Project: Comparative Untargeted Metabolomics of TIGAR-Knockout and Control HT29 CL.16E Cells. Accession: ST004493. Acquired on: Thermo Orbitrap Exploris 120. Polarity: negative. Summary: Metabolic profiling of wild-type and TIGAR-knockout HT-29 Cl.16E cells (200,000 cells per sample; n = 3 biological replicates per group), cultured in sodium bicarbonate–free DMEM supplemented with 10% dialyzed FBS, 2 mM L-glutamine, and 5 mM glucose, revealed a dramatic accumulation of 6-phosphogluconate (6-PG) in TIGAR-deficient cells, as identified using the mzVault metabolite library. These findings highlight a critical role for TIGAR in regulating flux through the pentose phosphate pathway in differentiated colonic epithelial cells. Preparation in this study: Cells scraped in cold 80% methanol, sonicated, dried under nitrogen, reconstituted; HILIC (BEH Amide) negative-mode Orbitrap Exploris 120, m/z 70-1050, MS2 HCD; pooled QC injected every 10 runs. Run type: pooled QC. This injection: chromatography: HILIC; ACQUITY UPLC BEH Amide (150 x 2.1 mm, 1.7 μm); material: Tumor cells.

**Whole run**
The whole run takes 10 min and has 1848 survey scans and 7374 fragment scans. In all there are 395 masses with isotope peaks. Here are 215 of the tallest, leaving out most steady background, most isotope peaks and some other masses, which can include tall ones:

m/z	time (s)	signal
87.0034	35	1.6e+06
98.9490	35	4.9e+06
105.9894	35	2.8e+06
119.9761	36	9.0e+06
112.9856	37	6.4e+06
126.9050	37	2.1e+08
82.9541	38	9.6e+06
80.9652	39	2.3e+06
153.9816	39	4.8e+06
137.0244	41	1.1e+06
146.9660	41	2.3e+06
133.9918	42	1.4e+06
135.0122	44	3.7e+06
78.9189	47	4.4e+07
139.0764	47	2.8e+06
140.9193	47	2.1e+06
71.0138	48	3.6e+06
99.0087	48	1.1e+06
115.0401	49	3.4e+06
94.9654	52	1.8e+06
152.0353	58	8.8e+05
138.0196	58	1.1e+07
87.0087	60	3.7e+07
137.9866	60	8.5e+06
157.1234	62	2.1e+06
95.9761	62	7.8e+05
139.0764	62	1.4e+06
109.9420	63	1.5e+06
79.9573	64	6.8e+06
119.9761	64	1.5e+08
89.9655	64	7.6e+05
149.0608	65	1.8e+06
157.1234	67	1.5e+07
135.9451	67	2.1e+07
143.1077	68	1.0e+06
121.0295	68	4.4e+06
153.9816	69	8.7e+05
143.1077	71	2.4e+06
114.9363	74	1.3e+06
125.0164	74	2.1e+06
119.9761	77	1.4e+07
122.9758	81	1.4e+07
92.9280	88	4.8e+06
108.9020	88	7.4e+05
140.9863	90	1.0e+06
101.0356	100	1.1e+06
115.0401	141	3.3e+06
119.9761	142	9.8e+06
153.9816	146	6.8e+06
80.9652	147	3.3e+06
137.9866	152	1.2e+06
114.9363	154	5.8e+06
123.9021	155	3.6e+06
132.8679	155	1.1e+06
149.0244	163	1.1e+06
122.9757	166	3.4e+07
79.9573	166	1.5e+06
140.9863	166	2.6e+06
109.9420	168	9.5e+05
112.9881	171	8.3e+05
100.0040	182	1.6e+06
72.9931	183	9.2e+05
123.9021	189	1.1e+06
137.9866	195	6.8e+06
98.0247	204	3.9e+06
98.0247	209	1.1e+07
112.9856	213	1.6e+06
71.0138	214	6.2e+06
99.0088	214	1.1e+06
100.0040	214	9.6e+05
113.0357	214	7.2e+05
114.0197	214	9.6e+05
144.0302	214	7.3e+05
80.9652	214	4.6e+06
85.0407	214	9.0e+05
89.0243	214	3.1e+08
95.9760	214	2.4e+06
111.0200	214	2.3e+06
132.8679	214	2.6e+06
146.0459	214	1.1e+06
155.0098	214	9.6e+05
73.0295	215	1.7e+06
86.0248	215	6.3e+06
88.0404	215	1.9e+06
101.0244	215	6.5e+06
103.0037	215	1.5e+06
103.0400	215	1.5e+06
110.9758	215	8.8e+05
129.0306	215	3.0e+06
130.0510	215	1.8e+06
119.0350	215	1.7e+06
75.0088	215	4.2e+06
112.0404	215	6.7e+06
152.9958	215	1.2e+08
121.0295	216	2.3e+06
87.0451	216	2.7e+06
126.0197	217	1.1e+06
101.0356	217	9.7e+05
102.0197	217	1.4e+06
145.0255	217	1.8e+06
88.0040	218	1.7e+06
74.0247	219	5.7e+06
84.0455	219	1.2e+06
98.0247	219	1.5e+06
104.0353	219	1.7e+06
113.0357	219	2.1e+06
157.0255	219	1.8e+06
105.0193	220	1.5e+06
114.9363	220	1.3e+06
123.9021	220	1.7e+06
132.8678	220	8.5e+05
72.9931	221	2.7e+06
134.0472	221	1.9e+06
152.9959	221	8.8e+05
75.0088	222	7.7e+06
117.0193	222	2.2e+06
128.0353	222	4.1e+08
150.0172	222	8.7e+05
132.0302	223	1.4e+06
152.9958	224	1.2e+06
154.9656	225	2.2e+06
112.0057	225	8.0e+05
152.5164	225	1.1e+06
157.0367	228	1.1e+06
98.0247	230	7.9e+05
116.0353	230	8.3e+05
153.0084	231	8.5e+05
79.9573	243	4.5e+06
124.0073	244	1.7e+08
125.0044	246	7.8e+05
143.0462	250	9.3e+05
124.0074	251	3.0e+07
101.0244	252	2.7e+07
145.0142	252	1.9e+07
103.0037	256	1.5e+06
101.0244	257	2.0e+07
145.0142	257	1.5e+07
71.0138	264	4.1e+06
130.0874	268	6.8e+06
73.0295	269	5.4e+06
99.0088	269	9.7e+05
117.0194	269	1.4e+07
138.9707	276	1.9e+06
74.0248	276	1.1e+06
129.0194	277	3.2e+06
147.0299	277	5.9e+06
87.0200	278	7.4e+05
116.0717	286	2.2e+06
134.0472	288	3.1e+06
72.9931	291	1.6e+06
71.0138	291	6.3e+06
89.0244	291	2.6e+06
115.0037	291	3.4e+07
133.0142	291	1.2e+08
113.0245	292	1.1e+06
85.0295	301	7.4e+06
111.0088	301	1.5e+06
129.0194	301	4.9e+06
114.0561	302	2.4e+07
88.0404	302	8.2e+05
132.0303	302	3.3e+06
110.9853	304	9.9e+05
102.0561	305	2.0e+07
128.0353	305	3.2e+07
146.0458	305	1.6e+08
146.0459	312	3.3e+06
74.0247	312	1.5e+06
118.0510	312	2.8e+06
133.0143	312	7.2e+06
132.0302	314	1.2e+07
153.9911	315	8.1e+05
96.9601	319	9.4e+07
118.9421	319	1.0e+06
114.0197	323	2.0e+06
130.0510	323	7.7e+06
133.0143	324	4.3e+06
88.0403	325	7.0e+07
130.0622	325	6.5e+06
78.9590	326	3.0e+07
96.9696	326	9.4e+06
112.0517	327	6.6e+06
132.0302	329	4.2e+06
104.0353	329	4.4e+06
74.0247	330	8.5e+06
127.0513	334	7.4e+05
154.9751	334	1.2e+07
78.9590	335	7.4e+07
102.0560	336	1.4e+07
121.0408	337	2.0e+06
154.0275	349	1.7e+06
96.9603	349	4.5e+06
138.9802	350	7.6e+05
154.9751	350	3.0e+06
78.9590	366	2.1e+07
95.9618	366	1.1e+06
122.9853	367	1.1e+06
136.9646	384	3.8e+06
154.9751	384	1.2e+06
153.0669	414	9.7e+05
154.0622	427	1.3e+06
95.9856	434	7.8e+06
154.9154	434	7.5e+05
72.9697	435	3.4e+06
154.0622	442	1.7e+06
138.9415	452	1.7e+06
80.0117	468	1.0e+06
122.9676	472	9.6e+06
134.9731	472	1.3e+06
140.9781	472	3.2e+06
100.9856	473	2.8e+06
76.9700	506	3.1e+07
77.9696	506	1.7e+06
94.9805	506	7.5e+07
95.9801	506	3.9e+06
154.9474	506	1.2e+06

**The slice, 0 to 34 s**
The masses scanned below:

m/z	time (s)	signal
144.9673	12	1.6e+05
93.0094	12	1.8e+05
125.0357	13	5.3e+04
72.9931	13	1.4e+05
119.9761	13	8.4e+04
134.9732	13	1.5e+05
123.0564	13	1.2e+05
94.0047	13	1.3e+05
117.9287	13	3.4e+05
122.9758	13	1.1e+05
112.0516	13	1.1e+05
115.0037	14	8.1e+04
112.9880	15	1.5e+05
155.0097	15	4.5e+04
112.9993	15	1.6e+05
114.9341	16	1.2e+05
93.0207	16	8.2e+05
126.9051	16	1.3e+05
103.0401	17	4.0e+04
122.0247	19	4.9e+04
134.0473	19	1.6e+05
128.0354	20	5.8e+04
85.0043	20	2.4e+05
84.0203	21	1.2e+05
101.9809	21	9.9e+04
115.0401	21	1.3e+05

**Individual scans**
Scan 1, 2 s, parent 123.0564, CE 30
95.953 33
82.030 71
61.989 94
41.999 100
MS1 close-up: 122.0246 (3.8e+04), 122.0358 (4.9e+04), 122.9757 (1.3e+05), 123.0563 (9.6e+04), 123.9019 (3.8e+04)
The ion is C6H7N2O-. Estimated probability 0.94.
Peaks: 82.030 C4H4NO- loss of C2H3N; 41.999 CNO- loss of C5H7N

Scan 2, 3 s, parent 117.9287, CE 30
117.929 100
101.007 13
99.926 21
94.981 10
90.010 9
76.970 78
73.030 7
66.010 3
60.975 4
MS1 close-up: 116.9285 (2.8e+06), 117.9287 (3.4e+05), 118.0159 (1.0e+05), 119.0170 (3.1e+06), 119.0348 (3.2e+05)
Likely inorganic or metal-containing ion. Estimated probability 0.80.

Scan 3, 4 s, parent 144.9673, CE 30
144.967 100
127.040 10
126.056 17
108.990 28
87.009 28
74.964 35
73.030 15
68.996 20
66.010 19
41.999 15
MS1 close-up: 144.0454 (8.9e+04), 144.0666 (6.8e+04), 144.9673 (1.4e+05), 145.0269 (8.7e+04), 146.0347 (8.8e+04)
Tentative composition C3HClF3O-. A better scan would help confirm this. The spectrum may be mixed.

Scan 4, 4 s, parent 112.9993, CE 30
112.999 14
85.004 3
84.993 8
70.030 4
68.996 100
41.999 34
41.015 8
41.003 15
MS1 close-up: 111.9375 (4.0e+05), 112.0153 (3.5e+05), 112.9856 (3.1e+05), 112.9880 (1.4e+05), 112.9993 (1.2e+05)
C3HN2O3-; most likely C3H2N2O3 as [M-H]-. No structure assigned. The spectrum may be mixed.

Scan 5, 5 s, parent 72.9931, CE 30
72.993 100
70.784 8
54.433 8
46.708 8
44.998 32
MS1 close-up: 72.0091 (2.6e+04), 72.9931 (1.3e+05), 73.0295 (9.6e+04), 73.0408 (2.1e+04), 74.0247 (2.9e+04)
The ion is C2HO3-. A better scan would help confirm this. Estimated probability 0.98. The spectrum may be mixed.
Peaks: 72.993 C2HO3- (precursor); 44.998 CHO2- loss of CO
Ranked candidates for C2H2O3 [M-H]-: 27% glyoxylate, O=CC(=O)O; 73% none of these

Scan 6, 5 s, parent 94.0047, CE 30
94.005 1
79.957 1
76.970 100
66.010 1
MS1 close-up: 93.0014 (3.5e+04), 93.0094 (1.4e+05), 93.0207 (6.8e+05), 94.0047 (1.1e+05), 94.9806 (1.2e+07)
The ion is C3N3O-. Another ion of the same compound would help confirm this. Much of the strong signal is not assigned to this ion.

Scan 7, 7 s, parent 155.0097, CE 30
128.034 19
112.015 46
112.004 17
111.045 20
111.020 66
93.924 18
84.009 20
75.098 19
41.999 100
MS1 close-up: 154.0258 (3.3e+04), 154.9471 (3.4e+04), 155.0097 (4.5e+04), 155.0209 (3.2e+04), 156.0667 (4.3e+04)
The ion is C5H3N2O4-. Estimated probability 1.00.
Peaks: 112.004 C4H2NO3- loss of HNCO; 111.020 C4H3N2O2- loss of CO2; 84.009 C3H2NO2- loss of C2HNO2; 41.999 CNO-

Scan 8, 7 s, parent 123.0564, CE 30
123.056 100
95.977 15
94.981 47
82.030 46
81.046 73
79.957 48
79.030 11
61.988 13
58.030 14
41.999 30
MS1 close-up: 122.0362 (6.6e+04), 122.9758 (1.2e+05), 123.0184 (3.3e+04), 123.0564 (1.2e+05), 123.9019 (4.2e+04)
The ion is C6H7N2O-. Estimated probability 0.99.
Peaks: 123.056 C6H7N2O- (precursor); 82.030 C4H4NO- loss of C2H3N; 81.046 C4H5N2- loss of C2H2O; 79.030 C4H3N2- loss of C2H4O; 58.030 C2H4NO- loss of C4H3N; 41.999 CNO- loss of C5H7N

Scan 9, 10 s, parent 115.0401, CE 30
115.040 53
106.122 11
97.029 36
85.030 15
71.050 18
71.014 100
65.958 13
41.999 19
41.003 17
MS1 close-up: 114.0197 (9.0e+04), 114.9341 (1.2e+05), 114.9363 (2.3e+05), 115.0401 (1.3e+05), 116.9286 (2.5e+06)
The ion is C5H7O3-. Estimated probability 1.00.
Peaks: 115.040 C5H7O3- (precursor); 97.029 C5H5O2- loss of H2O; 85.030 C4H5O2- loss of CH2O; 71.050 C4H7O- loss of CO2; 71.014 C3H3O2- loss of C2H4O; 41.003 C2HO- loss of C3H6O2

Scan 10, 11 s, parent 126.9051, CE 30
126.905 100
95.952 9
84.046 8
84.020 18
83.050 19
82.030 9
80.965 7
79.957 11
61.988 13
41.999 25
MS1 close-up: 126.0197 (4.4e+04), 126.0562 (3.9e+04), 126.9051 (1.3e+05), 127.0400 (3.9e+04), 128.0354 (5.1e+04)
Unknown. The spectrum may be mixed.

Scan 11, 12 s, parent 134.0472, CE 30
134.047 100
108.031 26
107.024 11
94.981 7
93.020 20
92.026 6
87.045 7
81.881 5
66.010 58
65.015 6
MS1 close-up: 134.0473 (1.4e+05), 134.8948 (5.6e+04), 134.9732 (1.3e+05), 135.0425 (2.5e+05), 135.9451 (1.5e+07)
The ion is C5H4N5-. Estimated probability 1.00.
Peaks: 134.047 C5H4N5- (precursor); 92.026 C4H2N3- loss of CH2N2; 65.015 C3HN2- loss of C2H3N3

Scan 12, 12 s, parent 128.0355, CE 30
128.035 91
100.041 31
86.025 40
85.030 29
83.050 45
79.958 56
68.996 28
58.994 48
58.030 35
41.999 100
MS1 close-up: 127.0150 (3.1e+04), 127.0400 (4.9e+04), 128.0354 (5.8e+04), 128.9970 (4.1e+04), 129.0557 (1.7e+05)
The ion is C5H6NO3-. Estimated probability 0.99.
Peaks: 128.035 C5H6NO3- (precursor); 100.041 C4H6NO2- loss of CO; 86.025 C3H4NO2- loss of C2H2O; 85.030 C4H5O2- loss of HNCO; 58.030 C2H4NO- loss of C3H2O2; 41.999 CNO- loss of C4H6O2

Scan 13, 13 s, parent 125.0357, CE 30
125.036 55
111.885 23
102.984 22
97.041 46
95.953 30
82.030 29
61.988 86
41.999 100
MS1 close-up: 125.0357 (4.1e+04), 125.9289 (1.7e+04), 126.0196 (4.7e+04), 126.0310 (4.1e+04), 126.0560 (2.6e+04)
The ion is C5H5N2O2-. Estimated probability 0.99.
Peaks: 125.036 C5H5N2O2- (precursor); 97.041 C4H5N2O- loss of CO; 82.030 C4H4NO- loss of HNCO; 41.999 CNO- loss of C4H5NO

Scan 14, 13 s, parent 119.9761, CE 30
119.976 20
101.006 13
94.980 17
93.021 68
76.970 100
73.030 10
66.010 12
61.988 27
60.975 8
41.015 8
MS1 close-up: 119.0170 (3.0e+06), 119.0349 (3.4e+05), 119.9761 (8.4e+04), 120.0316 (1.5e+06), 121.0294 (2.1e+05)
The ion is C2H2NO3S-. Estimated probability 0.94.
Peaks: 119.976 C2H2NO3S- (precursor); 76.970 CHO2S- loss of HNCO; 60.975 CHOS- loss of CHNO2

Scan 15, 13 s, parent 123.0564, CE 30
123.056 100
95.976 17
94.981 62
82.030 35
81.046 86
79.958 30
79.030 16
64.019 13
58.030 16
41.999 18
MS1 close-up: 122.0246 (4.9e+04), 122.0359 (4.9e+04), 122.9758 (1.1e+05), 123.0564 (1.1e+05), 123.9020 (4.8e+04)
The ion is C6H7N2O-. Estimated probability 0.99.
Peaks: 123.056 C6H7N2O- (precursor); 82.030 C4H4NO- loss of C2H3N; 81.046 C4H5N2- loss of C2H2O; 79.030 C4H3N2- loss of C2H4O; 64.019 C4H2N- loss of C2H5NO; 58.030 C2H4NO- loss of C4H3N; 41.999 CNO- loss of C5H7N

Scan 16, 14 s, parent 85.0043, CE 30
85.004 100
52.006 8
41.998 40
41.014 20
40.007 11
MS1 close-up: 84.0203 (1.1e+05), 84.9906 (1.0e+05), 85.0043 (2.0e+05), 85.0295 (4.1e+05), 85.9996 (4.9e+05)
Tentative composition C2HN2O2-. Estimated probability 0.62. The spectrum may be mixed.
Peaks: 85.004 C2HN2O2- (precursor); 41.998 CNO- loss of HNCO

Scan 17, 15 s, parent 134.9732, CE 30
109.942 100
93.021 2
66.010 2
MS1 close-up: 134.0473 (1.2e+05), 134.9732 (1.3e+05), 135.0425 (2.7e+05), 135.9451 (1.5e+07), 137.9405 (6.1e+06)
Likely inorganic or metal-containing ion. Estimated probability 0.80. The spectrum may be mixed.

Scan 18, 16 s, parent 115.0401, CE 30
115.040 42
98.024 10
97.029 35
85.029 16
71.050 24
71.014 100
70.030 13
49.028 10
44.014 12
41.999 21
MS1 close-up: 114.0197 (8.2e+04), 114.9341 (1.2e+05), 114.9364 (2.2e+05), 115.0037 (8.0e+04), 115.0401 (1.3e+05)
C5H7O3-; most likely C5H8O3 as [M-H]-. No structure assigned. Estimated probability 0.93.
Peaks: 115.040 C5H7O3- (precursor); 97.029 C5H5O2- loss of H2O; 85.029 C4H5O2- loss of CH2O; 71.050 C4H7O- loss of CO2; 71.014 C3H3O2- loss of C2H4O

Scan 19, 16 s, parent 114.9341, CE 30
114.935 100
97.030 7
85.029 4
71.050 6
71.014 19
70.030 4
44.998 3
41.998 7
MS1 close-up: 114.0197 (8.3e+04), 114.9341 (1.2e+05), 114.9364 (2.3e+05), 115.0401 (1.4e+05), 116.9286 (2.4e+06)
No annotation. The spectrum may be mixed.

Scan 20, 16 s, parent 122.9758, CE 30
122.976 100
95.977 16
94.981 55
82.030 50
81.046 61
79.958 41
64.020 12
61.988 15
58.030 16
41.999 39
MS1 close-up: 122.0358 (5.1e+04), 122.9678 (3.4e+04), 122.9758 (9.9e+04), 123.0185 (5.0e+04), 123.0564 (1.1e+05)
The ion is C2H3O4S-. The spectrum may be mixed.

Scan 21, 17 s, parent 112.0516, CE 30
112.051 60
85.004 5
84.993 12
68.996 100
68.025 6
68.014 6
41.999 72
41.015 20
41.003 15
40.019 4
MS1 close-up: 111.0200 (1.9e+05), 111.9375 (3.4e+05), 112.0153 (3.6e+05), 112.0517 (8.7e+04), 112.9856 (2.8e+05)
C4H6N3O-; most likely C4H7N3O as [M-H]-. No structure assigned. The spectrum may be mixed.

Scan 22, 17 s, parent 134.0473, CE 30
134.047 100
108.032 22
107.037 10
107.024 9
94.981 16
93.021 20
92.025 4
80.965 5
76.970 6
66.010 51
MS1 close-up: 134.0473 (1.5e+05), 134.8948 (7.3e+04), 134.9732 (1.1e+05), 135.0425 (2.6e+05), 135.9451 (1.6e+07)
The ion is C5H4N5-. Estimated probability 1.00.
Peaks: 134.047 C5H4N5- (precursor); 107.037 C4H3N4- loss of HCN; 92.025 C4H2N3- loss of CH2N2

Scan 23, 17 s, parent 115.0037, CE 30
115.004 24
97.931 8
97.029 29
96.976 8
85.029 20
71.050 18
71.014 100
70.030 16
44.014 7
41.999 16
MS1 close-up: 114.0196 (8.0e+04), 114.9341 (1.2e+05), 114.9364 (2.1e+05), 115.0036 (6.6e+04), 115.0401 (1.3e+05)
The ion is C4H3O4-. Estimated probability 1.00.
Peaks: 115.004 C4H3O4- (precursor); 71.014 C3H3O2- loss of CO2

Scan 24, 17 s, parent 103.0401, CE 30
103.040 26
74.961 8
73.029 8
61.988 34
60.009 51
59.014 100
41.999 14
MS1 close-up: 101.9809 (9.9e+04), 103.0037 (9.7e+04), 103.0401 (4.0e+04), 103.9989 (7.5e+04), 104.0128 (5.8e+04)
The ion is C4H7O3-. Estimated probability 1.00.
Peaks: 103.040 C4H7O3- (precursor); 73.029 C3H5O2- loss of CH2O; 59.014 C2H3O2- loss of C2H4O

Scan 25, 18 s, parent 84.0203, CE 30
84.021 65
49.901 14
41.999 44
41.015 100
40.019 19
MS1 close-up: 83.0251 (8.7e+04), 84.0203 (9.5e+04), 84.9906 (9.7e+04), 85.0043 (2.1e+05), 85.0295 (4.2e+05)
The ion is C2H2N3O-. Estimated probability 0.90.
Peaks: 84.021 C2H2N3O- (precursor); 41.999 CNO- loss of CH2N2

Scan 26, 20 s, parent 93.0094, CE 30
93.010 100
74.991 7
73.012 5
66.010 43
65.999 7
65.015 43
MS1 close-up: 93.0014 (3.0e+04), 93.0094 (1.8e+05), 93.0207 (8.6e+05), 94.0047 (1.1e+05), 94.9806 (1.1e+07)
C4HN2O-; most likely C4H2N2O as [M-H]-. No structure assigned. The spectrum may be mixed.

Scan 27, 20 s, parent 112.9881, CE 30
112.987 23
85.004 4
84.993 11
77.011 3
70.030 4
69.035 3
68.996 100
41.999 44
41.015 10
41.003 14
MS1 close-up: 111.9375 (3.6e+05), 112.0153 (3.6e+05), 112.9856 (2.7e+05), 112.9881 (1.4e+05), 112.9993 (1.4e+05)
C4HO4-; most likely C4H2O4 as [M-H]-. No structure assigned. The spectrum may be mixed.

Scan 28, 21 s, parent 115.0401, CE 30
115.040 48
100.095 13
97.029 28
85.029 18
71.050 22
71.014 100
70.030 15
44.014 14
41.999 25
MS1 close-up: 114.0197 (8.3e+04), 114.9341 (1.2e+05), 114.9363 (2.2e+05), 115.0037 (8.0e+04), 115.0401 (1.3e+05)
C5H7O3-; most likely C5H8O3 as [M-H]-. No structure assigned. Estimated probability 0.93.
Peaks: 115.040 C5H7O3- (precursor); 97.029 C5H5O2- loss of H2O; 85.029 C4H5O2- loss of CH2O; 71.050 C4H7O- loss of CO2; 71.014 C3H3O2- loss of C2H4O

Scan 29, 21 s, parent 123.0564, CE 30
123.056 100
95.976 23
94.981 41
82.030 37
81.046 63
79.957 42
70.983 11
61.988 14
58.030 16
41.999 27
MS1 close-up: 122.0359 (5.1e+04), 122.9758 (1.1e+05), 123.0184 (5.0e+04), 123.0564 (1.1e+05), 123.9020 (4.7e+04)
The ion is C6H7N2O-. Estimated probability 0.99.
Peaks: 123.056 C6H7N2O- (precursor); 82.030 C4H4NO- loss of C2H3N; 81.046 C4H5N2- loss of C2H2O; 58.030 C2H4NO- loss of C4H3N; 41.999 CNO- loss of C5H7N

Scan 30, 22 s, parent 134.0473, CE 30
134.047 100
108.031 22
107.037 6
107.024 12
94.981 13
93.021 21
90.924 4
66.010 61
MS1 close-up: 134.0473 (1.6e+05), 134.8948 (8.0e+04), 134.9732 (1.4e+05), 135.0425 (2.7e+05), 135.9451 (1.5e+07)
The ion is C5H4N5-. Estimated probability 1.00.
Peaks: 134.047 C5H4N5- (precursor); 107.037 C4H3N4- loss of HCN

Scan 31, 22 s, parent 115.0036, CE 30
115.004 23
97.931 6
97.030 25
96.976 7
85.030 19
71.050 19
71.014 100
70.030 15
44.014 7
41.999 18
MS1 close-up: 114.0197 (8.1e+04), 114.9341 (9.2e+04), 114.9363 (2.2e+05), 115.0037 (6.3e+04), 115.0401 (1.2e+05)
The ion is C4H3O4-. Estimated probability 1.00.
Peaks: 115.004 C4H3O4- (precursor); 71.014 C3H3O2- loss of CO2

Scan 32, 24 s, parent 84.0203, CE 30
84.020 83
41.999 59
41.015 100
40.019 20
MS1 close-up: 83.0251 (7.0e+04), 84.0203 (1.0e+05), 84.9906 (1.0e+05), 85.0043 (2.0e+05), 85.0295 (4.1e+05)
The ion is C2H2N3O-. Estimated probability 0.90.
Peaks: 84.020 C2H2N3O- (precursor); 41.999 CNO- loss of CH2N2

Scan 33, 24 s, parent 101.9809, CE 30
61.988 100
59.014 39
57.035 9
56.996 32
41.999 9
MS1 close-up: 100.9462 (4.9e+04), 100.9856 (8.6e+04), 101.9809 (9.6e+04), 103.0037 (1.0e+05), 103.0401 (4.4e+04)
Likely salt cluster ion: HNO4Na-. Estimated probability 0.97.

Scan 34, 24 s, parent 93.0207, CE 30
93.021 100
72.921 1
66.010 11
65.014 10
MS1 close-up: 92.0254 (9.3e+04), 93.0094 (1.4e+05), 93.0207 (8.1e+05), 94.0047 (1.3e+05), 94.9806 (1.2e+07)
C3HN4-; most likely C3H2N4 as [M-H]-. No structure assigned. Estimated probability 0.92.

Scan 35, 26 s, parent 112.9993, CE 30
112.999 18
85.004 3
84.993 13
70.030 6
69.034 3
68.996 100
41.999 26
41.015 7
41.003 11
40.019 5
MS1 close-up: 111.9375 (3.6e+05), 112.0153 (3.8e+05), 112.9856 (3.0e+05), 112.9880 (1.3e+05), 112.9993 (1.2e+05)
C3HN2O3-; most likely C3H2N2O3 as [M-H]-. No structure assigned. The spectrum may be mixed.

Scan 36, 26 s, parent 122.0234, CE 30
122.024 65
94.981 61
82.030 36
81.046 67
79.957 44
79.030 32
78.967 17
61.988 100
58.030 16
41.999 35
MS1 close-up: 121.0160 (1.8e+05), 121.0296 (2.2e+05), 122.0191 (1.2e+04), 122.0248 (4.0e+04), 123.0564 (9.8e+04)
Tentative composition C6H4NO2-. The spectrum may be mixed.

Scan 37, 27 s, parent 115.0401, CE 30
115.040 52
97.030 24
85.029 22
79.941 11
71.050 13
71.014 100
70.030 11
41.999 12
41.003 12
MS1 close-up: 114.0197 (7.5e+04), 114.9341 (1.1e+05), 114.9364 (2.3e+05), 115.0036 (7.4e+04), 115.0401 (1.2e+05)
The ion is C5H7O3-. Estimated probability 1.00.
Peaks: 115.040 C5H7O3- (precursor); 97.030 C5H5O2- loss of H2O; 85.029 C4H5O2- loss of CH2O; 71.050 C4H7O- loss of CO2; 71.014 C3H3O2- loss of C2H4O; 41.003 C2HO- loss of C3H6O2

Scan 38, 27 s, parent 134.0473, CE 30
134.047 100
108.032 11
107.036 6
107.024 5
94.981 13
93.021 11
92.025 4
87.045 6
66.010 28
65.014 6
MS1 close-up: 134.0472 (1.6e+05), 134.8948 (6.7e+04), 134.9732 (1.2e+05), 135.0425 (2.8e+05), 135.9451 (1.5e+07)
The ion is C5H4N5-. Estimated probability 1.00.
Peaks: 134.047 C5H4N5- (precursor); 107.036 C4H3N4- loss of HCN; 92.025 C4H2N3- loss of CH2N2; 65.014 C3HN2- loss of C2H3N3

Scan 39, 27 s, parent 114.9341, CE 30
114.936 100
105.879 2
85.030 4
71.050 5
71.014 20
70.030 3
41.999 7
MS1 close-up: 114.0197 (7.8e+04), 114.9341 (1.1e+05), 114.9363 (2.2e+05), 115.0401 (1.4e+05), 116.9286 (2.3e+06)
Unassigned. The spectrum may be mixed.

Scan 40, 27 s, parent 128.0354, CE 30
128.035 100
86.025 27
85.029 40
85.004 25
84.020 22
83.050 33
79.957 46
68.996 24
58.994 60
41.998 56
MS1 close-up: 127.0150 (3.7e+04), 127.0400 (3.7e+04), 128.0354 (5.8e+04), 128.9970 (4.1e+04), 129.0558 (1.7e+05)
The ion is C5H6NO3-. The spectrum may be mixed.

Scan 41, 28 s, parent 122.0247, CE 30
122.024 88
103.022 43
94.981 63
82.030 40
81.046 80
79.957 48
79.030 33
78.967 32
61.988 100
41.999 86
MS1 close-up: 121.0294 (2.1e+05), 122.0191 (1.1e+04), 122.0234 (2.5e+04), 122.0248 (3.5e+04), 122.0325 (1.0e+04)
Tentative composition C6H4NO2-. The spectrum may be mixed.

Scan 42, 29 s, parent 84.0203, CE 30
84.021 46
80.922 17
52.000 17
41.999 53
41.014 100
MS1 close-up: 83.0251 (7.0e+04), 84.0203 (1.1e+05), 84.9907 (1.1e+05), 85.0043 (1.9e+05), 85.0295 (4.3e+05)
The ion is C2H2N3O-. Estimated probability 0.94.
Peaks: 84.021 C2H2N3O- (precursor); 41.999 CNO- loss of CH2N2

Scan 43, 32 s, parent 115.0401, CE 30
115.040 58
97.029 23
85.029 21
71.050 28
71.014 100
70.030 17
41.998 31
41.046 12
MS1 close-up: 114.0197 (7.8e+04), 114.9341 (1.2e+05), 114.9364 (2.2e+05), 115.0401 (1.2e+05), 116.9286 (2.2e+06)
C5H7O3-; most likely C5H8O3 as [M-H]-. No structure assigned. Estimated probability 0.94.
Peaks: 115.040 C5H7O3- (precursor); 97.029 C5H5O2- loss of H2O; 85.029 C4H5O2- loss of CH2O; 71.050 C4H7O- loss of CO2; 71.014 C3H3O2- loss of C2H4O

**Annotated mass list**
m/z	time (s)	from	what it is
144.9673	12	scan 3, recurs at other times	tentatively C3HClF3O- (the spectrum may be mixed) (perhaps background, or a peak's tail)
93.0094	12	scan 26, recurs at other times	probably C4H2N2O [M-H]- (the spectrum may be mixed) (perhaps background, or a peak's tail)
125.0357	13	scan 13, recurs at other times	C5H5N2O2- (perhaps background, or a peak's tail)
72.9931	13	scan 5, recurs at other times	probably C2HO3- (the spectrum may be mixed) (perhaps background, or a peak's tail)
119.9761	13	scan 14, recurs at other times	C2H2NO3S- (perhaps background, or a peak's tail)
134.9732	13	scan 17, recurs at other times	probably an inorganic or metal-containing ion (perhaps background, or a peak's tail)
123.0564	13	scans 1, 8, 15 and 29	C6H7N2O-
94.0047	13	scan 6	probably C3N3O- (the spectrum may be mixed)
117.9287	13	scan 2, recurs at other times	probably an inorganic or metal-containing ion (perhaps background, or a peak's tail)
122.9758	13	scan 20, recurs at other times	probably C2H3O4S- (the spectrum may be mixed) (perhaps background, or a peak's tail)
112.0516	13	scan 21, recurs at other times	probably C4H7N3O [M-H]- (the spectrum may be mixed) (perhaps background, or a peak's tail)
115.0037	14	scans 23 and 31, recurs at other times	C4H3O4- (perhaps background, or a peak's tail)
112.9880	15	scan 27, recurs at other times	probably C4H2O4 [M-H]- (the spectrum may be mixed) (perhaps background, or a peak's tail)
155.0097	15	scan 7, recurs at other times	C5H3N2O4- (perhaps background, or a peak's tail)
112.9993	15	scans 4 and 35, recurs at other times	probably C3H2N2O3 [M-H]- (the spectrum may be mixed) (perhaps background, or a peak's tail)
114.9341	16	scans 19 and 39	unassigned
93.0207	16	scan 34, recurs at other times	probably C3H2N4 [M-H]- (perhaps background, or a peak's tail)
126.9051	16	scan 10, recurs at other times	unassigned (perhaps background, or a peak's tail)
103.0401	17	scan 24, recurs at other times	C4H7O3- (perhaps background, or a peak's tail)
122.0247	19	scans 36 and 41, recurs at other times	tentatively C6H4NO2- (the spectrum may be mixed) (perhaps background, or a peak's tail)
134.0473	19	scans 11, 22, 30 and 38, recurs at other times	C5H4N5- (perhaps background, or a peak's tail)
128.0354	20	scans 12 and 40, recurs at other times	C5H6NO3- (perhaps background, or a peak's tail)
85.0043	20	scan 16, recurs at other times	tentatively C2HN2O2- (the spectrum may be mixed) (perhaps background, or a peak's tail)
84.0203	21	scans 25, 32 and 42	C2H2N3O-
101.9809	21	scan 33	probably a salt cluster ion
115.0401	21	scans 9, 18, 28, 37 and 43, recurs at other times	probably C5H8O3 [M-H]- (perhaps background, or a peak's tail)